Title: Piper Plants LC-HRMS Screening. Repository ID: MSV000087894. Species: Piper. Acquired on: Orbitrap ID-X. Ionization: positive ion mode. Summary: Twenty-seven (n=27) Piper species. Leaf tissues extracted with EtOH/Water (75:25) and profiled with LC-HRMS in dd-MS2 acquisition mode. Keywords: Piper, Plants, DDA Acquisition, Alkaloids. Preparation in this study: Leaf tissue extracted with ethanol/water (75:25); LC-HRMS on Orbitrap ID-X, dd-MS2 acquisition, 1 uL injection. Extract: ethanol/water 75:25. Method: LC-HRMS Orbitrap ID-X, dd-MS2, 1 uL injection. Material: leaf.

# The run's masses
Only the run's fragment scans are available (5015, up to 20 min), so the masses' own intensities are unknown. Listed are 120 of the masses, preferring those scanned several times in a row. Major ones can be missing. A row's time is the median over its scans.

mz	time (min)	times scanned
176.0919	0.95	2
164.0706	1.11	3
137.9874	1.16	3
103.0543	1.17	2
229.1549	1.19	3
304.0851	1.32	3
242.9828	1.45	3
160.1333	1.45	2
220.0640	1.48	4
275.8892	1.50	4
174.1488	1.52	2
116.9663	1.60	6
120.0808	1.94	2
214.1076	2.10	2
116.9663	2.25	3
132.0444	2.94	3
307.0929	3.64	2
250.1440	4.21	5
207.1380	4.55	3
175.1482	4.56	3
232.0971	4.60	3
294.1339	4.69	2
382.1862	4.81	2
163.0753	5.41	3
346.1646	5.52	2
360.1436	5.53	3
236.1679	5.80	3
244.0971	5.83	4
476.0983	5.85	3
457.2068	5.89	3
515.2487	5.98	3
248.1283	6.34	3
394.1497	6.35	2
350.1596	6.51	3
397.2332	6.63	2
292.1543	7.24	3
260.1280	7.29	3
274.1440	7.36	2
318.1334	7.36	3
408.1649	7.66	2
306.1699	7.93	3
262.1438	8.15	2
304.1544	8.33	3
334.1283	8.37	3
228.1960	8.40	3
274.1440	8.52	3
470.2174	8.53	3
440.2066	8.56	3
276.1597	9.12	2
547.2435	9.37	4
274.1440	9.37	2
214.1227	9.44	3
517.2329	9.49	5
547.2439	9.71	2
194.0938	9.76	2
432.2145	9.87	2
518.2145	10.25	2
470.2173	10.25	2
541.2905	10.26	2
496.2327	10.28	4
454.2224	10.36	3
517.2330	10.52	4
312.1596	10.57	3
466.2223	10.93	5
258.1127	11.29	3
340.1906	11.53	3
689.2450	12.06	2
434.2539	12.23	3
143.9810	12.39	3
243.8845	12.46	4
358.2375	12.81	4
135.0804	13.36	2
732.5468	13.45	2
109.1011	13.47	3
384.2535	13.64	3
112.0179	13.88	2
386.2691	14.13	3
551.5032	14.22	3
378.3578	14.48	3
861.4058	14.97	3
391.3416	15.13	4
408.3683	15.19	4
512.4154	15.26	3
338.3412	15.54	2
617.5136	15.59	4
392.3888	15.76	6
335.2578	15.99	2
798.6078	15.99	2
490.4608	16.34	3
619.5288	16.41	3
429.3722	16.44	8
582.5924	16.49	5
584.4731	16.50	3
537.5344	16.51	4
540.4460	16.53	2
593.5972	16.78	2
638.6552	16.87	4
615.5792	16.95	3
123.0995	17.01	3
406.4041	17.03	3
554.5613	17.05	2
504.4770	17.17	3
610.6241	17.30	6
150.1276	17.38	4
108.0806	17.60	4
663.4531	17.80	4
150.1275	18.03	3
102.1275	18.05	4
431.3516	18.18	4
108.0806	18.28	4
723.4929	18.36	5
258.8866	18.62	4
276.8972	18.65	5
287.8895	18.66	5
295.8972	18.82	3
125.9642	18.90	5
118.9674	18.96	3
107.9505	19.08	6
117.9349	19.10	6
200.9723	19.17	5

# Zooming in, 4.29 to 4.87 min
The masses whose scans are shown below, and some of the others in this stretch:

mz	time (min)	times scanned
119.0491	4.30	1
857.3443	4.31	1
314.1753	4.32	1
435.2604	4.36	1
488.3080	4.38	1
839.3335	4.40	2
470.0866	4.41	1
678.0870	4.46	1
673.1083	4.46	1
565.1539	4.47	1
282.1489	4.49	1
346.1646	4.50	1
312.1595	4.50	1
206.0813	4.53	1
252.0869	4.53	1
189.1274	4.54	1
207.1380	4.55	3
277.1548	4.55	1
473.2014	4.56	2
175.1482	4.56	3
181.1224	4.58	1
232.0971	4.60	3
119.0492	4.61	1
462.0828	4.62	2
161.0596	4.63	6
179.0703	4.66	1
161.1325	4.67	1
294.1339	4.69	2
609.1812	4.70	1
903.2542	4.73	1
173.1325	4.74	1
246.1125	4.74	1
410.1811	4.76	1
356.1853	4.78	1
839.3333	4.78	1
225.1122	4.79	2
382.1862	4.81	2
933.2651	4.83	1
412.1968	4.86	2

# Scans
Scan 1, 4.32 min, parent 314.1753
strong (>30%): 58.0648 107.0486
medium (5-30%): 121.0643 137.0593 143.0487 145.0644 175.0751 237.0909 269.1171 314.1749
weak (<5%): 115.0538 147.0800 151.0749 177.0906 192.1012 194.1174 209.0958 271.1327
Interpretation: [M]+ of C19H24NO3: Lotusine, COc1cc2c(cc1O)CC[N+](C)(C)C2Cc1ccc(O)cc1, or an isomer much like it. Estimated probability 0.93.
Ranked candidates:
- Lotusine, COc1cc2c(cc1O)CC[N+](C)(C)C2Cc1ccc(O)cc1 as [M]+, p=0.27
- Magnocurarine, COc1cc2c(cc1O)C(Cc1ccc([O-])cc1)[N+](C)(C)CC2 as [M]+, p=0.12
- Oblongine, COc1ccc2c(c1O)C(Cc1ccc(O)cc1)[N+](C)(C)CC2 as [M]+, p=0.08
- other, p=0.53
Assigned peaks:
- m/z 314.1749 precursor
- m/z 269.1171 C17H17O3+ loss of C2H7N
- m/z 237.0909 C16H13O2+
- m/z 175.0751 C11H11O2+
- m/z 145.0644 C10H9O+
- m/z 143.0487 C10H7O+
- m/z 137.0593 C8H9O2+
- m/z 121.0643 C8H9O+
- m/z 107.0486 C7H7O+
- m/z 58.0648 C3H8N+

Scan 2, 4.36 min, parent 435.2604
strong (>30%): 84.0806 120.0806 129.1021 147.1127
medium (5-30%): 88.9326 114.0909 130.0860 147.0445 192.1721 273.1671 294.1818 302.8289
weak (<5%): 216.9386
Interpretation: Ion C22H35N4O5+, likely [M+H]+ of C22H34N4O5; structure open. Estimated probability 0.83.
Ranked candidates for C22H34N4O5 [M+H]+:
- CC(=O)NC(C(=O)NC(Cc1ccccc1)C(=O)NC(CCCCN)C(=O)O)C(C)C (in silico), p=0.09
- CC(C)CC(NC=O)C(=O)NC(Cc1ccccc1)C(=O)NC(CCCCN)C(=O)O (in silico), p=0.04
- CC(=O)NC(Cc1ccccc1)C(=O)NC(C(=O)NC(CCCCN)C(=O)O)C(C)C (in silico), p=0.03
- other, p=0.84
Assigned peaks:
- m/z 147.1127 C6H15N2O2+
- m/z 147.0445 C9H7O2+
- m/z 130.0860 C6H12NO2+
- m/z 129.1021 C6H13N2O+
- m/z 120.0806 C8H10N+
- m/z 114.0909 C6H12NO+
- m/z 84.0806 C5H10N+

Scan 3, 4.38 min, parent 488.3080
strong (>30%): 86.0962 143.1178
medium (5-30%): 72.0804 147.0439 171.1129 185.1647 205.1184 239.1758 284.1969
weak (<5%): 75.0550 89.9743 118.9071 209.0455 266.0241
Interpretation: Ion C22H42N5O7+, likely [M+H]+ of C22H41N5O7; structure open. Estimated probability 0.94. Likely class: Carboxylic acids and derivatives.
Assigned peaks:
- m/z 284.1969 C14H26N3O3+
- m/z 239.1758 C13H23N2O2+
- m/z 205.1184 C8H17N2O4+
- m/z 185.1647 C10H21N2O+
- m/z 171.1129 C8H15N2O2+
- m/z 147.0439 C9H7O2+
- m/z 143.1178 C7H15N2O+
- m/z 86.0962 C5H12N+
- m/z 75.0550 C2H7N2O+
- m/z 72.0804 C4H10N+

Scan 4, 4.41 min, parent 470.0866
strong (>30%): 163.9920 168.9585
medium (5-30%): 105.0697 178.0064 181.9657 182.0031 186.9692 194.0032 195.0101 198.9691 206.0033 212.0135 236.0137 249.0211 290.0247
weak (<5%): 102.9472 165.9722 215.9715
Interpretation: Fragments with one fitting formula: 105.0697 C8H9+. Ranked ion formulas (unconfirmed): C18H20N3O10S+ 0.16. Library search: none.

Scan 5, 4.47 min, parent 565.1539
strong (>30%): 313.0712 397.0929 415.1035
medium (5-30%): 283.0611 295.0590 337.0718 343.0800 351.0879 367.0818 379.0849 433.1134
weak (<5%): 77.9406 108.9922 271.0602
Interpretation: Ion C26H29O14+, likely [M+H]+ of C26H28O14; structure open. Estimated probability 0.99.
Ranked candidates for C26H28O14 [M+H]+:
- O=c1cc(-c2ccc(O)cc2)oc2c(C3OC(CO)C(O)C(O)C3OC3OCC(O)C(O)C3O)c(O)cc(O)c12, p=0.34
- Isovitexin 2''-O-arabinoside, O=c1cc(-c2ccc(O)cc2)oc2cc(O)c(C3OC(CO)C(O)C(O)C3OC3OCC(O)C(O)C3O)c(O)c12, p=0.13
- other, p=0.53
Assigned peaks:
- m/z 433.1134 C21H21O10+
- m/z 367.0818 C20H15O7+
- m/z 343.0800 C18H15O7+
- m/z 313.0712 C17H13O6+
- m/z 295.0590 C17H11O5+
- m/z 271.0602 C15H11O5+

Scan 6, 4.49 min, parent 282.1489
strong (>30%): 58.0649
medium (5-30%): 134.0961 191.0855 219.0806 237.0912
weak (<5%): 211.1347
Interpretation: Ion C18H20NO2+, likely [M]+ of C18H20NO2; structure open. Estimated probability 0.70.
Ranked candidates for C18H20NO2 [M]+:
- C[N+]1(C)CCc2cccc3c2C1Cc1ccc(O)c(O)c1-3, p=0.27
- C[N+]1(C)CCc2cc(O)c(O)c3c2C1Cc1ccccc1-3 (in silico), p=0.05
- other, p=0.68
Assigned peaks:
- m/z 237.0912 C16H13O2+ loss of C2H7N
- m/z 219.0806 C16H11O+
- m/z 191.0855 C15H11+ loss of C3H9NO2
- m/z 134.0961 C9H12N+
- m/z 58.0649 C3H8N+

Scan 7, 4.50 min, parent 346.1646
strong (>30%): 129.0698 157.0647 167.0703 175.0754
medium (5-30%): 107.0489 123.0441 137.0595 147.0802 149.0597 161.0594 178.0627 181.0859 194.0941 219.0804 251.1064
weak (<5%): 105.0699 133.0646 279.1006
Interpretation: Composition C19H24NO5+; not identified further. Estimated probability 0.99.
Assigned peaks:
- m/z 279.1006 C18H15O3+
- m/z 251.1064 C17H15O2+
- m/z 219.0804 C16H11O+
- m/z 181.0859 C10H13O3+
- m/z 175.0754 C11H11O2+
- m/z 167.0703 C9H11O3+
- m/z 161.0594 C10H9O2+
- m/z 157.0647 C11H9O+
- m/z 149.0597 C9H9O2+
- m/z 147.0802 C10H11O+
- m/z 137.0595 C8H9O2+
- m/z 133.0646 C9H9O+
- m/z 129.0698 C10H9+
- m/z 123.0441 C7H7O2+
- m/z 107.0489 C7H7O+
- m/z 105.0699 C8H9+

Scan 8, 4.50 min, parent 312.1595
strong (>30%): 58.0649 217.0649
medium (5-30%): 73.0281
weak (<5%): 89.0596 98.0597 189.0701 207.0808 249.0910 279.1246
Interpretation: Composition C19H22NO3+; not identified further. Estimated probability 1.00.
Assigned peaks:
- m/z 249.0910 C17H13O2+
- m/z 217.0649 C16H9O+
- m/z 73.0281 C3H5O2+
- m/z 58.0649 C3H8N+

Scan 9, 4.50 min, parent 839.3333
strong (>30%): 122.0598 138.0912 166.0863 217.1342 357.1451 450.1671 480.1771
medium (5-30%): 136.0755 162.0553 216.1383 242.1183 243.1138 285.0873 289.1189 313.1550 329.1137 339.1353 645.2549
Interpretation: Ion C41H51N4O15+, likely [M+H]+ of C41H50N4O15; structure open. Estimated probability 0.93. Likely class: Tetrapyrroles and derivatives.
Ranked candidates for C41H50N4O15 [M+H]+:
- Ep-PxB-2, COC(=O)C1C(=O)c2c([nH]c(Cc3[nH]c(C=O)c(C)c3CCOC3OC(CO)C(O)C(O)C3O)c2C)C1c1[nH]c(C=C2NC(=O)C(C(O)CO)=C2C)c(C)c1CCC(=O)O, p=0.11
- other, p=0.89
Assigned peaks:
- m/z 357.1451 C19H21N2O5+
- m/z 339.1353 C22H17N3O+•
- m/z 329.1137 C17H17N2O5+
- m/z 313.1550 C18H21N2O3+
- m/z 289.1189 C15H17N2O4+
- m/z 285.0873 C15H13N2O4+
- m/z 216.1383 C14H18NO+
- m/z 166.0863 C9H12NO2+
- m/z 162.0553 C9H8NO2+
- m/z 138.0912 C8H12NO+
- m/z 136.0755 C8H10NO+
- m/z 122.0598 C7H8NO+

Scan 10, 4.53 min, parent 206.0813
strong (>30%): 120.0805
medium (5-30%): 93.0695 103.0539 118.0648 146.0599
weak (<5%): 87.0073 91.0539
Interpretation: Composition C11H12NO3+; not identified further. Estimated probability 1.00.
Ranked candidates for C11H11NO3 [M+H]+:
- 3-(2,3-dihydroindol-1-yl)-3-oxopropanoic acid, O=C(O)CC(=O)N1CCc2ccccc21, p=0.12
- O=C(O)CC(=O)NC=Cc1ccccc1 (in silico), p=0.03
- other, p=0.85
Assigned peaks:
- m/z 146.0599 C9H8NO+ loss of C2H4O2
- m/z 120.0805 C8H10N+ loss of C3H2O3
- m/z 118.0648 C8H8N+ loss of C3H4O3
- m/z 103.0539 C8H7+
- m/z 93.0695 C7H9+
- m/z 91.0539 C7H7+

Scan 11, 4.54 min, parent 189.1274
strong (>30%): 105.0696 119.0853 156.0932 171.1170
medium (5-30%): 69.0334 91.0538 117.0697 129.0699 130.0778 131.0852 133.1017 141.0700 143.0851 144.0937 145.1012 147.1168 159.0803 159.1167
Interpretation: Composition C13H17O+; not identified further. Estimated probability 1.00.
Assigned peaks:
- m/z 171.1170 C13H15+ loss of H2O
- m/z 159.1167 C12H15+ loss of CH2O
- m/z 159.0803 C11H11O+ loss of C2H6
- m/z 156.0932 C12H12+•
- m/z 147.1168 C11H15+ loss of C2H2O
- m/z 145.1012 C11H13+ loss of C2H4O
- m/z 144.0937 C11H12+•
- m/z 143.0851 C11H11+ loss of C2H6O
- m/z 141.0700 C11H9+
- m/z 133.1017 C10H13+ loss of C3H4O
- m/z 131.0852 C10H11+ loss of C3H6O
- m/z 130.0778 C10H10+•
- m/z 129.0699 C10H9+ loss of C3H8O
- m/z 119.0853 C9H11+ loss of C4H6O
- m/z 117.0697 C9H9+ loss of C4H8O
- m/z 105.0696 C8H9+ loss of C5H8O
- m/z 91.0538 C7H7+ loss of C6H10O
- m/z 69.0334 C4H5O+

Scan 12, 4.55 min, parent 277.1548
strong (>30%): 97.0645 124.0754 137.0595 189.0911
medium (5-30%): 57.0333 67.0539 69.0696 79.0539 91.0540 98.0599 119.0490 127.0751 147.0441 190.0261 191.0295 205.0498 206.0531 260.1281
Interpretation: Ion formula probably C15H21N2O3+. Estimated probability 0.63.
Assigned peaks:
- m/z 260.1281 C15H18NO3+ loss of NH3
- m/z 189.0911 C12H13O2+ loss of C3H8N2O
- m/z 147.0441 C9H7O2+
- m/z 137.0595 C8H9O2+
- m/z 127.0751 C7H11O2+
- m/z 124.0754 C7H10NO+
- m/z 119.0490 C8H7O+
- m/z 98.0599 C5H8NO+
- m/z 97.0645 C6H9O+
- m/z 91.0540 C7H7+
- m/z 79.0539 C6H7+
- m/z 69.0696 C5H9+
- m/z 67.0539 C5H7+
- m/z 57.0333 C3H5O+

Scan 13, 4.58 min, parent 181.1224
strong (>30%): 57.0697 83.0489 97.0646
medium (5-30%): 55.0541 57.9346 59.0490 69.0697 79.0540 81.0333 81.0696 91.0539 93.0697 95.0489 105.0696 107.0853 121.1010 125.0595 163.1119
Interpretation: Ion C11H17O2+, likely [M+H]+ of C11H16O2; structure open. Estimated probability 0.95.
Assigned peaks:
- m/z 163.1119 C11H15O+ loss of H2O
- m/z 125.0595 C7H9O2+ loss of C4H8
- m/z 121.1010 C9H13+ loss of C2H4O2
- m/z 107.0853 C8H11+ loss of C3H6O2
- m/z 105.0696 C8H9+ loss of C3H8O2
- m/z 97.0646 C6H9O+ loss of C5H8O
- m/z 95.0489 C6H7O+ loss of C5H10O
- m/z 93.0697 C7H9+ loss of C4H8O2
- m/z 91.0539 C7H7+ loss of C4H10O2
- m/z 83.0489 C5H7O+ loss of C6H10O
- m/z 81.0696 C6H9+
- m/z 81.0333 C5H5O+
- m/z 79.0540 C6H7+
- m/z 69.0697 C5H9+
- m/z 59.0490 C3H7O+
- m/z 57.0697 C4H9+
- m/z 55.0541 C4H7+

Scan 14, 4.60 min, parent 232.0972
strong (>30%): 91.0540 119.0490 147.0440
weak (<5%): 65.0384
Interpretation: Composition C13H14NO3+; not identified further. Estimated probability 0.95.
Assigned peaks:
- m/z 147.0440 C9H7O2+ loss of C4H7NO
- m/z 119.0490 C8H7O+
- m/z 91.0540 C7H7+

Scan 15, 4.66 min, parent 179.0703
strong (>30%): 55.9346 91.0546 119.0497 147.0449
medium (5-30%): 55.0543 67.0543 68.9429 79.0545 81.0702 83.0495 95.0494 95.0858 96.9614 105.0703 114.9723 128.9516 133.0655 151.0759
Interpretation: Composition C10H11O3+; not identified further. Estimated probability 1.00.
Ranked candidates for C10H10O3 [M+H]+:
- Coniferyl aldehyde, COc1cc(C=CC=O)ccc1O, p=0.06
- CC=CC1=CC(=O)C(OC)=CC1=O (in silico), p=0.05
- other, p=0.89
Assigned peaks:
- m/z 151.0759 C9H11O2+ loss of CO
- m/z 133.0655 C9H9O+ loss of CH2O2
- m/z 119.0497 C8H7O+ loss of C2H4O2
- m/z 105.0703 C8H9+ loss of C2H2O3
- m/z 95.0858 C7H11+ loss of C3O3
- m/z 95.0494 C6H7O+ loss of C4H4O2
- m/z 91.0546 C7H7+ loss of C3H4O3
- m/z 83.0495 C5H7O+ loss of C5H4O2
- m/z 81.0702 C6H9+ loss of C4H2O3
- m/z 79.0545 C6H7+
- m/z 67.0543 C5H7+
- m/z 55.0543 C4H7+

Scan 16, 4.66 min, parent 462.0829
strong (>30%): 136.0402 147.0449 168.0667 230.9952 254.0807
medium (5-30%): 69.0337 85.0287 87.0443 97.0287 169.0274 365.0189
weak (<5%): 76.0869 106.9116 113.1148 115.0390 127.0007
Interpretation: Fragments with one fitting formula: 97.0287 C5H5O2+, 87.0443 C4H7O2+, 85.0287 C4H5O2+, 69.0337 C4H5O+. No formula scored well. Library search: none.

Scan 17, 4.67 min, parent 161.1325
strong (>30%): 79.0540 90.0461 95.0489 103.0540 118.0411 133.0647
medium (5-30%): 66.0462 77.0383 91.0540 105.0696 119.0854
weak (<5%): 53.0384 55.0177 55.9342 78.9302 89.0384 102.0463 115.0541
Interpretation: Composition C12H17+; not identified further. Estimated probability 0.98.
Assigned peaks:
- m/z 119.0854 C9H11+ loss of C3H6
- m/z 105.0696 C8H9+ loss of C4H8
- m/z 103.0540 C8H7+ loss of C4H10
- m/z 91.0540 C7H7+ loss of C5H10
- m/z 90.0461 C7H6+•
- m/z 79.0540 C6H7+ loss of C6H10
- m/z 77.0383 C6H5+ loss of C6H12

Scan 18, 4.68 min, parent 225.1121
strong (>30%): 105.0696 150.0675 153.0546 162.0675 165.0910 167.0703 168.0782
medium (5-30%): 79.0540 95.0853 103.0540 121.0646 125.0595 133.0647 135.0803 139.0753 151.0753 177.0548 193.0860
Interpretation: Composition C12H17O4+; not identified further. Estimated probability 1.00. Likely class: Benzene and substituted derivatives.
Ranked candidates:
- 1-(2,4,5-trimethoxyphenyl)propane-1,2-diol, COc1cc(OC)c(C(O)C(C)O)cc1OC as [M+H-H2O]+, p=0.09
- Acoramone, COc1cc(OC)c(OC)cc1CC(C)=O as [M+H]+, p=0.06
- other, p=0.85
Assigned peaks:
- m/z 193.0860 C11H13O3+ loss of CH4O
- m/z 177.0548 C10H9O3+
- m/z 168.0782 C9H12O3+•
- m/z 167.0703 C9H11O3+ loss of C3H6O
- m/z 165.0910 C10H13O2+ loss of C2H4O2
- m/z 162.0675 C10H10O2+•
- m/z 153.0546 C8H9O3+ loss of C4H8O
- m/z 151.0753 C9H11O2+ loss of C3H6O2
- m/z 150.0675 C9H10O2+•
- m/z 139.0753 C8H11O2+ loss of C4H6O2
- m/z 135.0803 C9H11O+ loss of C3H6O3
- m/z 133.0647 C9H9O+ loss of C3H8O3
- m/z 125.0595 C7H9O2+
- m/z 121.0646 C8H9O+
- m/z 105.0696 C8H9+
- m/z 103.0540 C8H7+
- m/z 95.0853 C7H11+
- m/z 79.0540 C6H7+

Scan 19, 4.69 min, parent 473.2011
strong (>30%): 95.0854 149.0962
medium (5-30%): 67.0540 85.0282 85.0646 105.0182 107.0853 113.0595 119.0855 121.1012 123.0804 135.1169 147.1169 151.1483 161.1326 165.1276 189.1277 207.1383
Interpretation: Composition C22H33O11+; not identified further. Estimated probability 0.99.
Assigned peaks:
- m/z 207.1383 C13H19O2+
- m/z 189.1277 C13H17O+
- m/z 165.1276 C11H17O+
- m/z 161.1326 C12H17+
- m/z 151.1483 C11H19+
- m/z 149.0962 C10H13O+
- m/z 147.1169 C11H15+
- m/z 135.1169 C10H15+
- m/z 123.0804 C8H11O+
- m/z 121.1012 C9H13+
- m/z 119.0855 C9H11+
- m/z 113.0595 C6H9O2+
- m/z 107.0853 C8H11+
- m/z 105.0182 C3H5O4+
- m/z 95.0854 C7H11+
- m/z 85.0646 C5H9O+
- m/z 85.0282 C4H5O2+
- m/z 67.0540 C5H7+

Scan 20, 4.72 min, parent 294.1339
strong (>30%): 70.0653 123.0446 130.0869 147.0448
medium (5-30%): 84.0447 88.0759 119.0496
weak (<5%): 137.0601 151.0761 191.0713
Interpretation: Ion C15H20NO5+, likely [M+H]+ of C15H19NO5; structure open. Estimated probability 0.90. Likely class: Carboxylic acids and derivatives.
Assigned peaks:
- m/z 130.0869 C6H12NO2+
- m/z 123.0446 C7H7O2+
- m/z 119.0496 C8H7O+
- m/z 88.0759 C4H10NO+
- m/z 84.0447 C4H6NO+
- m/z 70.0653 C4H8N+

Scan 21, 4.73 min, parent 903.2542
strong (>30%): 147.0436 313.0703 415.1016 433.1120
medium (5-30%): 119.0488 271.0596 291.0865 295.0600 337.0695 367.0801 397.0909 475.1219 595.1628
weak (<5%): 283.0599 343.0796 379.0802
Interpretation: Ion C42H47O22+, likely [M+H]+ of C42H46O22; structure open. Estimated probability 0.95. Likely class: Flavonoids.
Assigned peaks:
- m/z 595.1628 C27H31O15+
- m/z 475.1219 C23H23O11+
- m/z 433.1120 C21H21O10+
- m/z 415.1016 C21H19O9+
- m/z 397.0909 C21H17O8+
- m/z 379.0802 C21H15O7+
- m/z 367.0801 C20H15O7+
- m/z 337.0695 C19H13O6+
- m/z 313.0703 C17H13O6+
- m/z 295.0600 C17H11O5+
- m/z 291.0865 C15H15O6+
- m/z 271.0596 C15H11O5+
- m/z 147.0436 C9H7O2+
- m/z 119.0488 C8H7O+

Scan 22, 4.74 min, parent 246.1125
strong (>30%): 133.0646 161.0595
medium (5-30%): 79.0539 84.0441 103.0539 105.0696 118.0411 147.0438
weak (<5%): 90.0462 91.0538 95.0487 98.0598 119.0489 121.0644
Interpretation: Composition C14H16NO3+; not identified further. Estimated probability 1.00. Likely class: Cinnamic acids and derivatives.
Assigned peaks:
- m/z 161.0595 C10H9O2+ loss of C4H7NO
- m/z 147.0438 C9H7O2+ loss of C5H9NO
- m/z 133.0646 C9H9O+
- m/z 118.0411 C8H6O+•
- m/z 105.0696 C8H9+
- m/z 103.0539 C8H7+
- m/z 95.0487 C6H7O+
- m/z 84.0441 C4H6NO+
- m/z 79.0539 C6H7+

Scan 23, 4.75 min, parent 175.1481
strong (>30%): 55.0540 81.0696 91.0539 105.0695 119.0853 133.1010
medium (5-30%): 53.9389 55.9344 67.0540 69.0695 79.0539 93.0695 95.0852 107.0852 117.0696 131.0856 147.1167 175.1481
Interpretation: Composition C13H19+; not identified further. Estimated probability 1.00.
Assigned peaks:
- m/z 175.1481 precursor
- m/z 147.1167 C11H15+ loss of C2H4
- m/z 133.1010 C10H13+ loss of C3H6
- m/z 131.0856 C10H11+ loss of C3H8
- m/z 119.0853 C9H11+ loss of C4H8
- m/z 117.0696 C9H9+ loss of C4H10
- m/z 107.0852 C8H11+ loss of C5H8
- m/z 105.0695 C8H9+ loss of C5H10
- m/z 95.0852 C7H11+ loss of C6H8
- m/z 93.0695 C7H9+ loss of C6H10
- m/z 91.0539 C7H7+ loss of C6H12
- m/z 81.0696 C6H9+ loss of C7H10
- m/z 79.0539 C6H7+ loss of C7H12
- m/z 69.0695 C5H9+
- m/z 67.0540 C5H7+
- m/z 55.0540 C4H7+

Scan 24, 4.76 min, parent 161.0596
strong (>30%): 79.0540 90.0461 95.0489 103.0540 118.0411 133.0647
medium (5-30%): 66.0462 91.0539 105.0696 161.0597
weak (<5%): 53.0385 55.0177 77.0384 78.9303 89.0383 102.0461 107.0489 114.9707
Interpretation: Composition C10H9O2+; not identified further. Estimated probability 0.99.
Assigned peaks:
- m/z 161.0597 precursor
- m/z 133.0647 C9H9O+ loss of CO
- m/z 118.0411 C8H6O+•
- m/z 105.0696 C8H9+ loss of C2O2
- m/z 103.0540 C8H7+ loss of C2H2O2
- m/z 95.0489 C6H7O+ loss of C4H2O
- m/z 91.0539 C7H7+ loss of C3H2O2
- m/z 90.0461 C7H6+•
- m/z 79.0540 C6H7+ loss of C4H2O2
- m/z 77.0384 C6H5+ loss of C4H4O2

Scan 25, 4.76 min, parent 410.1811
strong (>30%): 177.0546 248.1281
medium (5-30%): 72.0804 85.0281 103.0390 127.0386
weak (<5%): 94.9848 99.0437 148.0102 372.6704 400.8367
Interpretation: Ion C20H28NO8+, likely [M+H]+ of C20H27NO8; structure open. Estimated probability 0.91.
Ranked candidates for C20H27NO8 [M+H]+:
- COc1cc(C=CC(=O)N2CCCC2)ccc1OC1OC(CO)C(O)C(O)C1O (in silico), p=0.23
- other, p=0.77
Assigned peaks:
- m/z 248.1281 C14H18NO3+
- m/z 177.0546 C10H9O3+
- m/z 127.0386 C6H7O3+
- m/z 103.0390 C4H7O3+
- m/z 99.0437 C5H7O2+
- m/z 85.0281 C4H5O2+
- m/z 72.0804 C4H10N+

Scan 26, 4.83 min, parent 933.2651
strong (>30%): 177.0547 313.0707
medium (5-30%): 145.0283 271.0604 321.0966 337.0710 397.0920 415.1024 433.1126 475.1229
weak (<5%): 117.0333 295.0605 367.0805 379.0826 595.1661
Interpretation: Composition C43H49O23+; not identified further. Estimated probability 1.00. Likely class: Flavonoids.
Assigned peaks:
- m/z 595.1661 C27H31O15+
- m/z 475.1229 C23H23O11+
- m/z 433.1126 C21H21O10+
- m/z 415.1024 C21H19O9+
- m/z 397.0920 C21H17O8+
- m/z 337.0710 C19H13O6+
- m/z 321.0966 C16H17O7+
- m/z 313.0707 C17H13O6+
- m/z 271.0604 C15H11O5+
- m/z 177.0547 C10H9O3+
- m/z 145.0283 C9H5O2+

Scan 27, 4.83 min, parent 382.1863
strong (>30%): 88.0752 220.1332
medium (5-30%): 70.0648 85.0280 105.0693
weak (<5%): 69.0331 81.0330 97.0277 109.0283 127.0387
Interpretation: Composition C19H28NO7+; not identified further. Estimated probability 0.98.
Assigned peaks:
- m/z 220.1332 C13H18NO2+
- m/z 105.0693 C8H9+
- m/z 88.0752 C4H10NO+
- m/z 85.0280 C4H5O2+
- m/z 70.0648 C4H8N+
- m/z 69.0331 C4H5O+

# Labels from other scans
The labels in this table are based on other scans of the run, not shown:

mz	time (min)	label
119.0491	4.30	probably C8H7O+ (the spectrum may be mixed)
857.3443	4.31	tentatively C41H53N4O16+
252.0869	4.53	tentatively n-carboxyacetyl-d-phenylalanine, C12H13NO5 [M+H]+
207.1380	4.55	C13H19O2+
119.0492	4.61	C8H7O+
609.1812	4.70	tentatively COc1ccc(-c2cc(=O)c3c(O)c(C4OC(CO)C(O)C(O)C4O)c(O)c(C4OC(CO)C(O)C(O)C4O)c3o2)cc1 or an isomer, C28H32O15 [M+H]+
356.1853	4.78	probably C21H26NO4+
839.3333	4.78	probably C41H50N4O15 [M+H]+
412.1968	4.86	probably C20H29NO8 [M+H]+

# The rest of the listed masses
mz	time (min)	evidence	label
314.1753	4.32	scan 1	Lotusine or an isomer, C19H24NO3 [M]+
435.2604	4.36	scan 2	probably C22H34N4O5 [M+H]+
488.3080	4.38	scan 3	probably C22H41N5O7 [M+H]+
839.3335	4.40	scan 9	probably C41H50N4O15 [M+H]+
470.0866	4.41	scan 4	no label
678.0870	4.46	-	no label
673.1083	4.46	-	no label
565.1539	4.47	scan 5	probably C26H28O14 [M+H]+
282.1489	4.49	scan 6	probably C18H20NO2 [M]+
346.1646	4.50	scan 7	C19H24NO5+
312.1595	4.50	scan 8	C19H22NO3+
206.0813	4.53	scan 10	C11H12NO3+
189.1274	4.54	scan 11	C13H17O+
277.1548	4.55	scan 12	tentatively C15H21N2O3+
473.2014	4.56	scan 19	C22H33O11+
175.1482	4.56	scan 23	C13H19+
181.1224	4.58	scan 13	probably C11H16O2 [M+H]+
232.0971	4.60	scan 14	C13H14NO3+
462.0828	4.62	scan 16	no label
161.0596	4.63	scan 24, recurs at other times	C10H9O2+ (perhaps background, or a peak's tail)
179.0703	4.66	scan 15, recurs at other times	C10H11O3+ (perhaps background, or a peak's tail)
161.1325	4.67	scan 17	C12H17+
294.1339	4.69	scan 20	probably C15H19NO5 [M+H]+
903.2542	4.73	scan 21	probably C42H46O22 [M+H]+
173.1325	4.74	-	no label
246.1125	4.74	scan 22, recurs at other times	C14H16NO3+ (perhaps background, or a peak's tail)
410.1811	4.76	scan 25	probably C20H27NO8 [M+H]+
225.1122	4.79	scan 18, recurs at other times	C12H17O4+ (perhaps background, or a peak's tail)
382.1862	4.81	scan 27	C19H28NO7+
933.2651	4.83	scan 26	C43H49O23+